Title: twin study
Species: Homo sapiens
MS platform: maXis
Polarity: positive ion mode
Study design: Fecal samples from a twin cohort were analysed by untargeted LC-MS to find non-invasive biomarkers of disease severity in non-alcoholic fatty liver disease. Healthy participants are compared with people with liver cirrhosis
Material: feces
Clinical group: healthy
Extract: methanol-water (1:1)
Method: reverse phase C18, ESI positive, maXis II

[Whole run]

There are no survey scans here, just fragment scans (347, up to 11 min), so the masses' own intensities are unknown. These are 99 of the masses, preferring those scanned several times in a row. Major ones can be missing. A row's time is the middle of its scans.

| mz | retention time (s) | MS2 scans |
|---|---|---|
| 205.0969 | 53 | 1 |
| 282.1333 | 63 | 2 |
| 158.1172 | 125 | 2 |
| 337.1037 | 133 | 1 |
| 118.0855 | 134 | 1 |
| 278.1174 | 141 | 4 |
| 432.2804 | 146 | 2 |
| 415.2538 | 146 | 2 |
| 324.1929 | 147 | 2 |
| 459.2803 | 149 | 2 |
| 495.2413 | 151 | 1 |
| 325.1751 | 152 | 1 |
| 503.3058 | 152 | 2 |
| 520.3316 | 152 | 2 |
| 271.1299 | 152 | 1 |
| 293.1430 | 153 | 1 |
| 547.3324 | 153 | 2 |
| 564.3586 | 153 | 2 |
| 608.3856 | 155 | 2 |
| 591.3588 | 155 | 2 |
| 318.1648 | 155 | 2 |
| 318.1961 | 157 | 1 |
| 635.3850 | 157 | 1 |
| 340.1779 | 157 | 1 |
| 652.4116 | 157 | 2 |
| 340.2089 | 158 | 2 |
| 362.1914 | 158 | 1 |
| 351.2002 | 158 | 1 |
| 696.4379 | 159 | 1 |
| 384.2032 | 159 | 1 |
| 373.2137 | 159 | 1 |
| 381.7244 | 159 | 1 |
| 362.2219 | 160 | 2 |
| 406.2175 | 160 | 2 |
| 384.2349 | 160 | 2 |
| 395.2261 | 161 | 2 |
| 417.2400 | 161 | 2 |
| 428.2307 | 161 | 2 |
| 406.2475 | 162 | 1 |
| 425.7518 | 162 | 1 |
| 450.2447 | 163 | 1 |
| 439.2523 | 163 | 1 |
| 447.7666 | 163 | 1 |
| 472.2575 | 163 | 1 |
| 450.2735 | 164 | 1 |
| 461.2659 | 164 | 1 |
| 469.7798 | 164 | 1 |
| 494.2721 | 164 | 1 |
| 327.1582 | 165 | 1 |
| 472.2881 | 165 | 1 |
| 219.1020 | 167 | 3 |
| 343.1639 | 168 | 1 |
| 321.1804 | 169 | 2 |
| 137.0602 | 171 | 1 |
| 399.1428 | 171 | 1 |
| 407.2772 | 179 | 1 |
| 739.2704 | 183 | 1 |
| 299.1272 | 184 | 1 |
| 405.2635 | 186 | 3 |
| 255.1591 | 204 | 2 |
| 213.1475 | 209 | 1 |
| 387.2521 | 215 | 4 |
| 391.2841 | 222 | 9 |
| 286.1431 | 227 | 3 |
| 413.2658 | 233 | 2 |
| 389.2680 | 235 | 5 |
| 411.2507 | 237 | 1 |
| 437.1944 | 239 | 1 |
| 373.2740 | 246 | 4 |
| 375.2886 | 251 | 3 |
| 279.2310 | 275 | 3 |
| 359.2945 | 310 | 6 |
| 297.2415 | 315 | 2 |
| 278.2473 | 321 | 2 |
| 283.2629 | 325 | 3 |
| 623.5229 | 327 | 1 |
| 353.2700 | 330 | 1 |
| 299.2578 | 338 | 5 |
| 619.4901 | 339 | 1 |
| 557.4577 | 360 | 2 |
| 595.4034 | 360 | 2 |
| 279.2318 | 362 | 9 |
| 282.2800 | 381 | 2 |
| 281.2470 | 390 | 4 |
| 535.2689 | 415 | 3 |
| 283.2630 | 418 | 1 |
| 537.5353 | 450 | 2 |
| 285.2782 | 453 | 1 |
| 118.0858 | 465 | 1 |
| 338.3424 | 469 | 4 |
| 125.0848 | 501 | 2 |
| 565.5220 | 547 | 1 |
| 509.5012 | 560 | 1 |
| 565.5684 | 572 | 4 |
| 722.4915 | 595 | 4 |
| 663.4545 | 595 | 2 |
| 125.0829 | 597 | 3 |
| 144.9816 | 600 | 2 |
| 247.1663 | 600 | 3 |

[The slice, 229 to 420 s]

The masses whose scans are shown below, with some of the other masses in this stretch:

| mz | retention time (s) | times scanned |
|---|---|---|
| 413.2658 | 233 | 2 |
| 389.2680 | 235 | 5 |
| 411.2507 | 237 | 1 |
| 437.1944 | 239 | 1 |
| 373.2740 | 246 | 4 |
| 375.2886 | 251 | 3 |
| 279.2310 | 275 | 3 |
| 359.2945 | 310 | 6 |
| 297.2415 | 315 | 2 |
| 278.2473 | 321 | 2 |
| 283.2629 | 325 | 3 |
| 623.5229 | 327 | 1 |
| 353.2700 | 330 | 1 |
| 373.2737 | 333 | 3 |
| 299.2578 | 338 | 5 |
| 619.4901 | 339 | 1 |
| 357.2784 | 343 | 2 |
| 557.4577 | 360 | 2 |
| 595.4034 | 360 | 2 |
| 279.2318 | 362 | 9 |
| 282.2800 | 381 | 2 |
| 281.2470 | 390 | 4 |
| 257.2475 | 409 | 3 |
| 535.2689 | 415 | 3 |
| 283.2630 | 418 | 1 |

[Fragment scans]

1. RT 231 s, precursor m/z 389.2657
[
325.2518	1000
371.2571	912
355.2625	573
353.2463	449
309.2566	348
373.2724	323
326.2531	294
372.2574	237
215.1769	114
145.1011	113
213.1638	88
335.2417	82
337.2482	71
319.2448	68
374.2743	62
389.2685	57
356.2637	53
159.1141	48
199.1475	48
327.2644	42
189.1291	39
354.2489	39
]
Fragment formulas: 371.2571 C24H35O3+, 325.2518 C23H33O+. Ion C24H37O4+, likely [M+H]+ of C24H36O4; structure open.
Candidates for C24H36O4 [M+H]+, with the chance of each: 3,12-Diketocholanic acid, CC(CCC(=O)O)C1CCC2C3CCC4CC(=O)CCC4(C)C3CC(=O)C12C: 0.33 | something else: 0.67

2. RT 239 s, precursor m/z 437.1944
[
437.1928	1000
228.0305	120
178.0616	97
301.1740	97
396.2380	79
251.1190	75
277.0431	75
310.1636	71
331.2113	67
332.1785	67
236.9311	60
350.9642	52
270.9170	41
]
Best ion formula, uncertain: C24H30NaO6+. A better scan would help confirm this.

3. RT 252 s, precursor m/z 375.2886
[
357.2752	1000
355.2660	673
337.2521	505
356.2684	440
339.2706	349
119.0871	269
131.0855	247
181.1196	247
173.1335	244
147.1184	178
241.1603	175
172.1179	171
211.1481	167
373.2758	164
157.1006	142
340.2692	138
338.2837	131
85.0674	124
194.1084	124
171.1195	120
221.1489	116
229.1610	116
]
The ion is C24H39O3+.

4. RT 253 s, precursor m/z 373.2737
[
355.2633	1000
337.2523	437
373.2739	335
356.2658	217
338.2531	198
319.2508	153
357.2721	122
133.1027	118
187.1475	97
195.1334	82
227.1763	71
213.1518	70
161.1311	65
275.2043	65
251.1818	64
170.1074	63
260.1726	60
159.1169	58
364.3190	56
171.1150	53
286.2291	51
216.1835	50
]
The ion is C24H37O3+.

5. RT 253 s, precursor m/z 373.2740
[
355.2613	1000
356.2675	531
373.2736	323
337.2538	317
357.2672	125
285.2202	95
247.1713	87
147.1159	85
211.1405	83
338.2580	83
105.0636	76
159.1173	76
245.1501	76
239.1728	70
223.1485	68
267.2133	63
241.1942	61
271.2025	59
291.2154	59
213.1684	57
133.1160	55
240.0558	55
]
The ion is C24H37O3+.

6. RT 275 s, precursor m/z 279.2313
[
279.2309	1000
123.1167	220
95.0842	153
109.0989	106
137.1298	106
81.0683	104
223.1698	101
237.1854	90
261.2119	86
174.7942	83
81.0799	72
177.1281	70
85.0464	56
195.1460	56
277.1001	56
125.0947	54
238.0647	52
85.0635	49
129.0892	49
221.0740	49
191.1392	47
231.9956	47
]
The ion is C18H31O2+.

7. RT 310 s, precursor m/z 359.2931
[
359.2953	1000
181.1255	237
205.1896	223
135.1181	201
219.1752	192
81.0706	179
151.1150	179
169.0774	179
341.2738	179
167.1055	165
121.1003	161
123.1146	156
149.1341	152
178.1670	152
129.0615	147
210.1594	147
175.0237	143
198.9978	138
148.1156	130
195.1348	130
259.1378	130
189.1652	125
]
The ion is C24H39O2+. A better scan would help confirm this. Some main peaks are unassigned, so the spectrum may be mixed.

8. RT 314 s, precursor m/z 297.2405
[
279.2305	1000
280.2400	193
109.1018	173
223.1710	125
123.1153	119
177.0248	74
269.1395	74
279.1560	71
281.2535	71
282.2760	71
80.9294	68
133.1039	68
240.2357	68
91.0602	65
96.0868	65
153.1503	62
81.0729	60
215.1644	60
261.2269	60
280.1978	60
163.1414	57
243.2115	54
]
Best ion formula, uncertain: C18H33O3+.

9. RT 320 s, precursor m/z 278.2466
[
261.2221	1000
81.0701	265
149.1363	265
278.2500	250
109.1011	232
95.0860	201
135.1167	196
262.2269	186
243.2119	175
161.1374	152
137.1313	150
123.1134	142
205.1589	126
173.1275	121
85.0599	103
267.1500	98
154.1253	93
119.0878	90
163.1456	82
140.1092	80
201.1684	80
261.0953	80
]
Assigned ions: 109.1011 C8H13+, 95.0860 C7H11+, 81.0701 C6H9+. Best ion formula, uncertain: C18H32NO+.

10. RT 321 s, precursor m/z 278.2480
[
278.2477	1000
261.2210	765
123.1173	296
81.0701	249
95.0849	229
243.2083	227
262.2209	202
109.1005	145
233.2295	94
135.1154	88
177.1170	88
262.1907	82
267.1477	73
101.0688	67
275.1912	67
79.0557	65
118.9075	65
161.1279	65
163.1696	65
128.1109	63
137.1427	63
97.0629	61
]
The ion is C18H32NO+.

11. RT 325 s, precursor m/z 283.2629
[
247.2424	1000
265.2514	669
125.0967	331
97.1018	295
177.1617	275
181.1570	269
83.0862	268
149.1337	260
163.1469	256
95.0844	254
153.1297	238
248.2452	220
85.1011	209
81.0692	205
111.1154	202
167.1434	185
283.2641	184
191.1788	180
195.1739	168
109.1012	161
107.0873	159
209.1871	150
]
The ion is C18H35O2+.

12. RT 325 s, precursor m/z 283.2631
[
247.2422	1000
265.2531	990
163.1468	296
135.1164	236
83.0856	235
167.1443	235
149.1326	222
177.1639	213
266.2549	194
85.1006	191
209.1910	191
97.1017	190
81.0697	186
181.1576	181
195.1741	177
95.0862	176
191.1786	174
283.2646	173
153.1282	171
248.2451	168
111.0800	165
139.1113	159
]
The ion is C18H35O2+.

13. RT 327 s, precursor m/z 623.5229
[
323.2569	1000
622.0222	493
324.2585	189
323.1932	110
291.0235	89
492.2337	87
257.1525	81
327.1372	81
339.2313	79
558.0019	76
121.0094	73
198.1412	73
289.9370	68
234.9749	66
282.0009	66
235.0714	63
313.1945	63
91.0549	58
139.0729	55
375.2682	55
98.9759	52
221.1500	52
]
The ion is C36H72NaO6+. A better scan would help confirm this.

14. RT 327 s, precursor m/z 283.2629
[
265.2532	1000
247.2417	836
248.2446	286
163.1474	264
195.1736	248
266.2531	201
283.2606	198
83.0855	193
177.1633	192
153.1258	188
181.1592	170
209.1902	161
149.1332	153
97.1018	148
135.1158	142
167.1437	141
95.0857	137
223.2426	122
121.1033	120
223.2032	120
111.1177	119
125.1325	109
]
The ion is C18H35O2+.

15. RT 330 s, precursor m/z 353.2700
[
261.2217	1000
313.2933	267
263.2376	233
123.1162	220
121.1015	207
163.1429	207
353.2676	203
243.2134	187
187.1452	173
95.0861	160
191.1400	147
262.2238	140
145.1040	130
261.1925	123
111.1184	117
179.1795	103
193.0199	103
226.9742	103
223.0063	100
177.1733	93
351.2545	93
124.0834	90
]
Best ion formula, uncertain: C21H37O4+.

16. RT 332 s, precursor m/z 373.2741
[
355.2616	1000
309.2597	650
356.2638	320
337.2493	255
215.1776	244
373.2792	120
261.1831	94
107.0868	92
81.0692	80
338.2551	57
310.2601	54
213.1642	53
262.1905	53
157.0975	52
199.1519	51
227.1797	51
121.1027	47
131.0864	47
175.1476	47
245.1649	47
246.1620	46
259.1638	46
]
The ion is C24H37O3+. Class: Steroids and steroid derivatives.

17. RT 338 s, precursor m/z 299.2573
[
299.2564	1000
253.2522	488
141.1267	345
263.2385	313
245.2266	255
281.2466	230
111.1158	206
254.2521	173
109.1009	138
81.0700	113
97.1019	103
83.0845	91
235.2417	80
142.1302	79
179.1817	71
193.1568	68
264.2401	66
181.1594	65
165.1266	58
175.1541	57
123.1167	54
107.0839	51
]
Assigned product ions: 253.2522 C17H33O+, 141.1267 C9H17O+. Ion C18H35O3+, likely [M+H]+ of C18H34O3; structure open.
Candidates for C18H34O3 [M+H]+, with the chance of each: 10-Oxooctadecanoic acid, CCCCCCCCC(=O)CCCCCCCCC(=O)O: 0.26 | FA 18:1+1O, CCCCCCCCC1OC1CCCCCCCC(=O)O: 0.05 | something else: 0.69

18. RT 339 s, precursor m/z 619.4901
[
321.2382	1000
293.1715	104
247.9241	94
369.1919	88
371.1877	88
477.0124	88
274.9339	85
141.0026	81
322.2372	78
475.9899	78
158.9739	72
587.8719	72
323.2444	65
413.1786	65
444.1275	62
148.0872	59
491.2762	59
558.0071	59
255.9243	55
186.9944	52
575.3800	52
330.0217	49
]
Comes out with scan 17, and the two masses fit one molecule, C18H34O3, as [M+H]+ there and [2M+Na]+ here. From this scan alone: Best ion formula, uncertain: C38H67O6+. A better scan would help confirm this. Some main peaks are unassigned, so the spectrum may be mixed.

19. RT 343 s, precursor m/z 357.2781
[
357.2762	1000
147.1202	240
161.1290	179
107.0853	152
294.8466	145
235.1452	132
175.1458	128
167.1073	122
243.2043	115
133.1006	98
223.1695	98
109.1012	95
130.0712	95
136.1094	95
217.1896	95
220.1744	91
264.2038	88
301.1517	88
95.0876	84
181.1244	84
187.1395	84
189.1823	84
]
Assigned ions: 223.1695 C14H23O2+, 133.1006 C10H13+, 107.0853 C8H11+. Best ion formula, uncertain: C24H37O2+.

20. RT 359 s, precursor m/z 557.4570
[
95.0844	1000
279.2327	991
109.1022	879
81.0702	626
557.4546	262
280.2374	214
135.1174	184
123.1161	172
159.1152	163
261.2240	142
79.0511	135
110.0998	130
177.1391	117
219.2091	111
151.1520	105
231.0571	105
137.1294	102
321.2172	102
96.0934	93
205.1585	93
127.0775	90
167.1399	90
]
Best ion formula, uncertain: C36H61O4+. A better scan would help confirm this.

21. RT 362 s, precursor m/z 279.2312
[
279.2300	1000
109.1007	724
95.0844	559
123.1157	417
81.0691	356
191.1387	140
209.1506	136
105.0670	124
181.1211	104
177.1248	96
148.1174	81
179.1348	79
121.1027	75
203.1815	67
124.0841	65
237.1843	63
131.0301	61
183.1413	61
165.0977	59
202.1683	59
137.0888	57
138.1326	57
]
Fragment formulas: 123.1157 C9H15+, 109.1007 C8H13+, 95.0844 C7H11+, 81.0691 C6H9+. The ion is C18H31O2+.

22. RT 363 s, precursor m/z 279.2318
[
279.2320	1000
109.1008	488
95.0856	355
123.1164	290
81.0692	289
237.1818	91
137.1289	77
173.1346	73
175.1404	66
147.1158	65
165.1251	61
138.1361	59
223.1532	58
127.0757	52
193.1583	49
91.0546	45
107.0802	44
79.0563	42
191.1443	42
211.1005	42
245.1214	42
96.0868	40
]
The ion is C18H31O2+.

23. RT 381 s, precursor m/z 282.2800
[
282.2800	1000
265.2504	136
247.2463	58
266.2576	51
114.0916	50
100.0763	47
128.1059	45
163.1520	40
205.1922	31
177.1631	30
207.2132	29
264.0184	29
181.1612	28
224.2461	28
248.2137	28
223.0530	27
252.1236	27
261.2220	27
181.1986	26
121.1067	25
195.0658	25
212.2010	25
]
Probably FA 18:1 amide, C18H35NO, as [M+H]+.

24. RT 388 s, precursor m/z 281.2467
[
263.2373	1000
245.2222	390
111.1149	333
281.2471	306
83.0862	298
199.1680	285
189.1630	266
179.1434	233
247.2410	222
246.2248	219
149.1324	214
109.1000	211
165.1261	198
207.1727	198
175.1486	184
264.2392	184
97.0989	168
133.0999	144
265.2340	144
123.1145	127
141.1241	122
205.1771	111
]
A weak lead: FA 18:2, C18H32O2, [M+H]+.

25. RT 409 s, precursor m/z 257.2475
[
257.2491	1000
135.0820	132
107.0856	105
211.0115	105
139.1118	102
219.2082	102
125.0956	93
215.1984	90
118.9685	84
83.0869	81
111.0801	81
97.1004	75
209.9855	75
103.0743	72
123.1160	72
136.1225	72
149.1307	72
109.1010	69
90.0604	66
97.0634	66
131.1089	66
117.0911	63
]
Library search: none. No confident formula. Low-mass fragments fit 117.0911 C6H13O2+, 97.1004 C7H13+.

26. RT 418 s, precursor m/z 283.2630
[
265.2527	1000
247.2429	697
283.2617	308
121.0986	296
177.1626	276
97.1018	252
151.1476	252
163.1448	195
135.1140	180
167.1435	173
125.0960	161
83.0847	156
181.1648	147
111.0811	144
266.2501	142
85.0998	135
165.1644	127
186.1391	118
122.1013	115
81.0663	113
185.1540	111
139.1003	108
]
The ion is C18H35O2+.

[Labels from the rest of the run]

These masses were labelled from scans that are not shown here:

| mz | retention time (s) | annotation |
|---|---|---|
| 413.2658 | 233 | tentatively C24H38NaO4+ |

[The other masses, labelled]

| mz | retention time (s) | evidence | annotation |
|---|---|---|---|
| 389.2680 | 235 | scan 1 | probably C24H36O4 [M+H]+ |
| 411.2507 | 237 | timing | probably [M+Na]+ of the molecule that gives 389.2680 (C24H36O4) |
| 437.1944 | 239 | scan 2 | tentatively C24H30NaO6+ |
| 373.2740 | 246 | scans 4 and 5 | C24H37O3+ |
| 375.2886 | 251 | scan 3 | probably C24H39O3+ |
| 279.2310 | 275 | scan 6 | probably C18H31O2+ |
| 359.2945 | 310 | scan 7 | probably C24H39O2+ (the spectrum may be mixed) |
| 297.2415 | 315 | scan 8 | tentatively C18H33O3+ |
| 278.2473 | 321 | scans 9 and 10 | tentatively C18H32NO+ |
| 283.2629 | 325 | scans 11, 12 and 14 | C18H35O2+ |
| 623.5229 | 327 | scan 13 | probably C36H72NaO6+ |
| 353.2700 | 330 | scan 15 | tentatively C21H37O4+ |
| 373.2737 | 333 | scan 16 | C24H37O3+ |
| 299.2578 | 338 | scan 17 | probably C18H34O3 [M+H]+ |
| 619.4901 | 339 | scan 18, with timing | tentatively C38H67O6+ (the spectrum may be mixed), though it may just be [2M+Na]+ of the molecule that gives 299.2578 (C18H34O3) |
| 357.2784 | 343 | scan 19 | tentatively C24H37O2+ |
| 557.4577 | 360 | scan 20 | tentatively C36H61O4+ |
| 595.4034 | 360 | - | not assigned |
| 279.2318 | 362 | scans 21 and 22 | C18H31O2+ |
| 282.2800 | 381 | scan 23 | likely FA 18:1 amide, C18H35NO [M+H]+, usually a lab contaminant |
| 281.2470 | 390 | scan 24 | tentatively FA 18:2, C18H32O2 [M+H]+ |
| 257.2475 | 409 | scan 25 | not assigned |
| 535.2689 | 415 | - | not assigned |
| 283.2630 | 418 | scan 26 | probably C18H35O2+ |

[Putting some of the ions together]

- At 235 s, 2 masses probably come from one molecule, C24H36O4: 389.2680 [M+H]+ and 411.2507 [M+Na]+.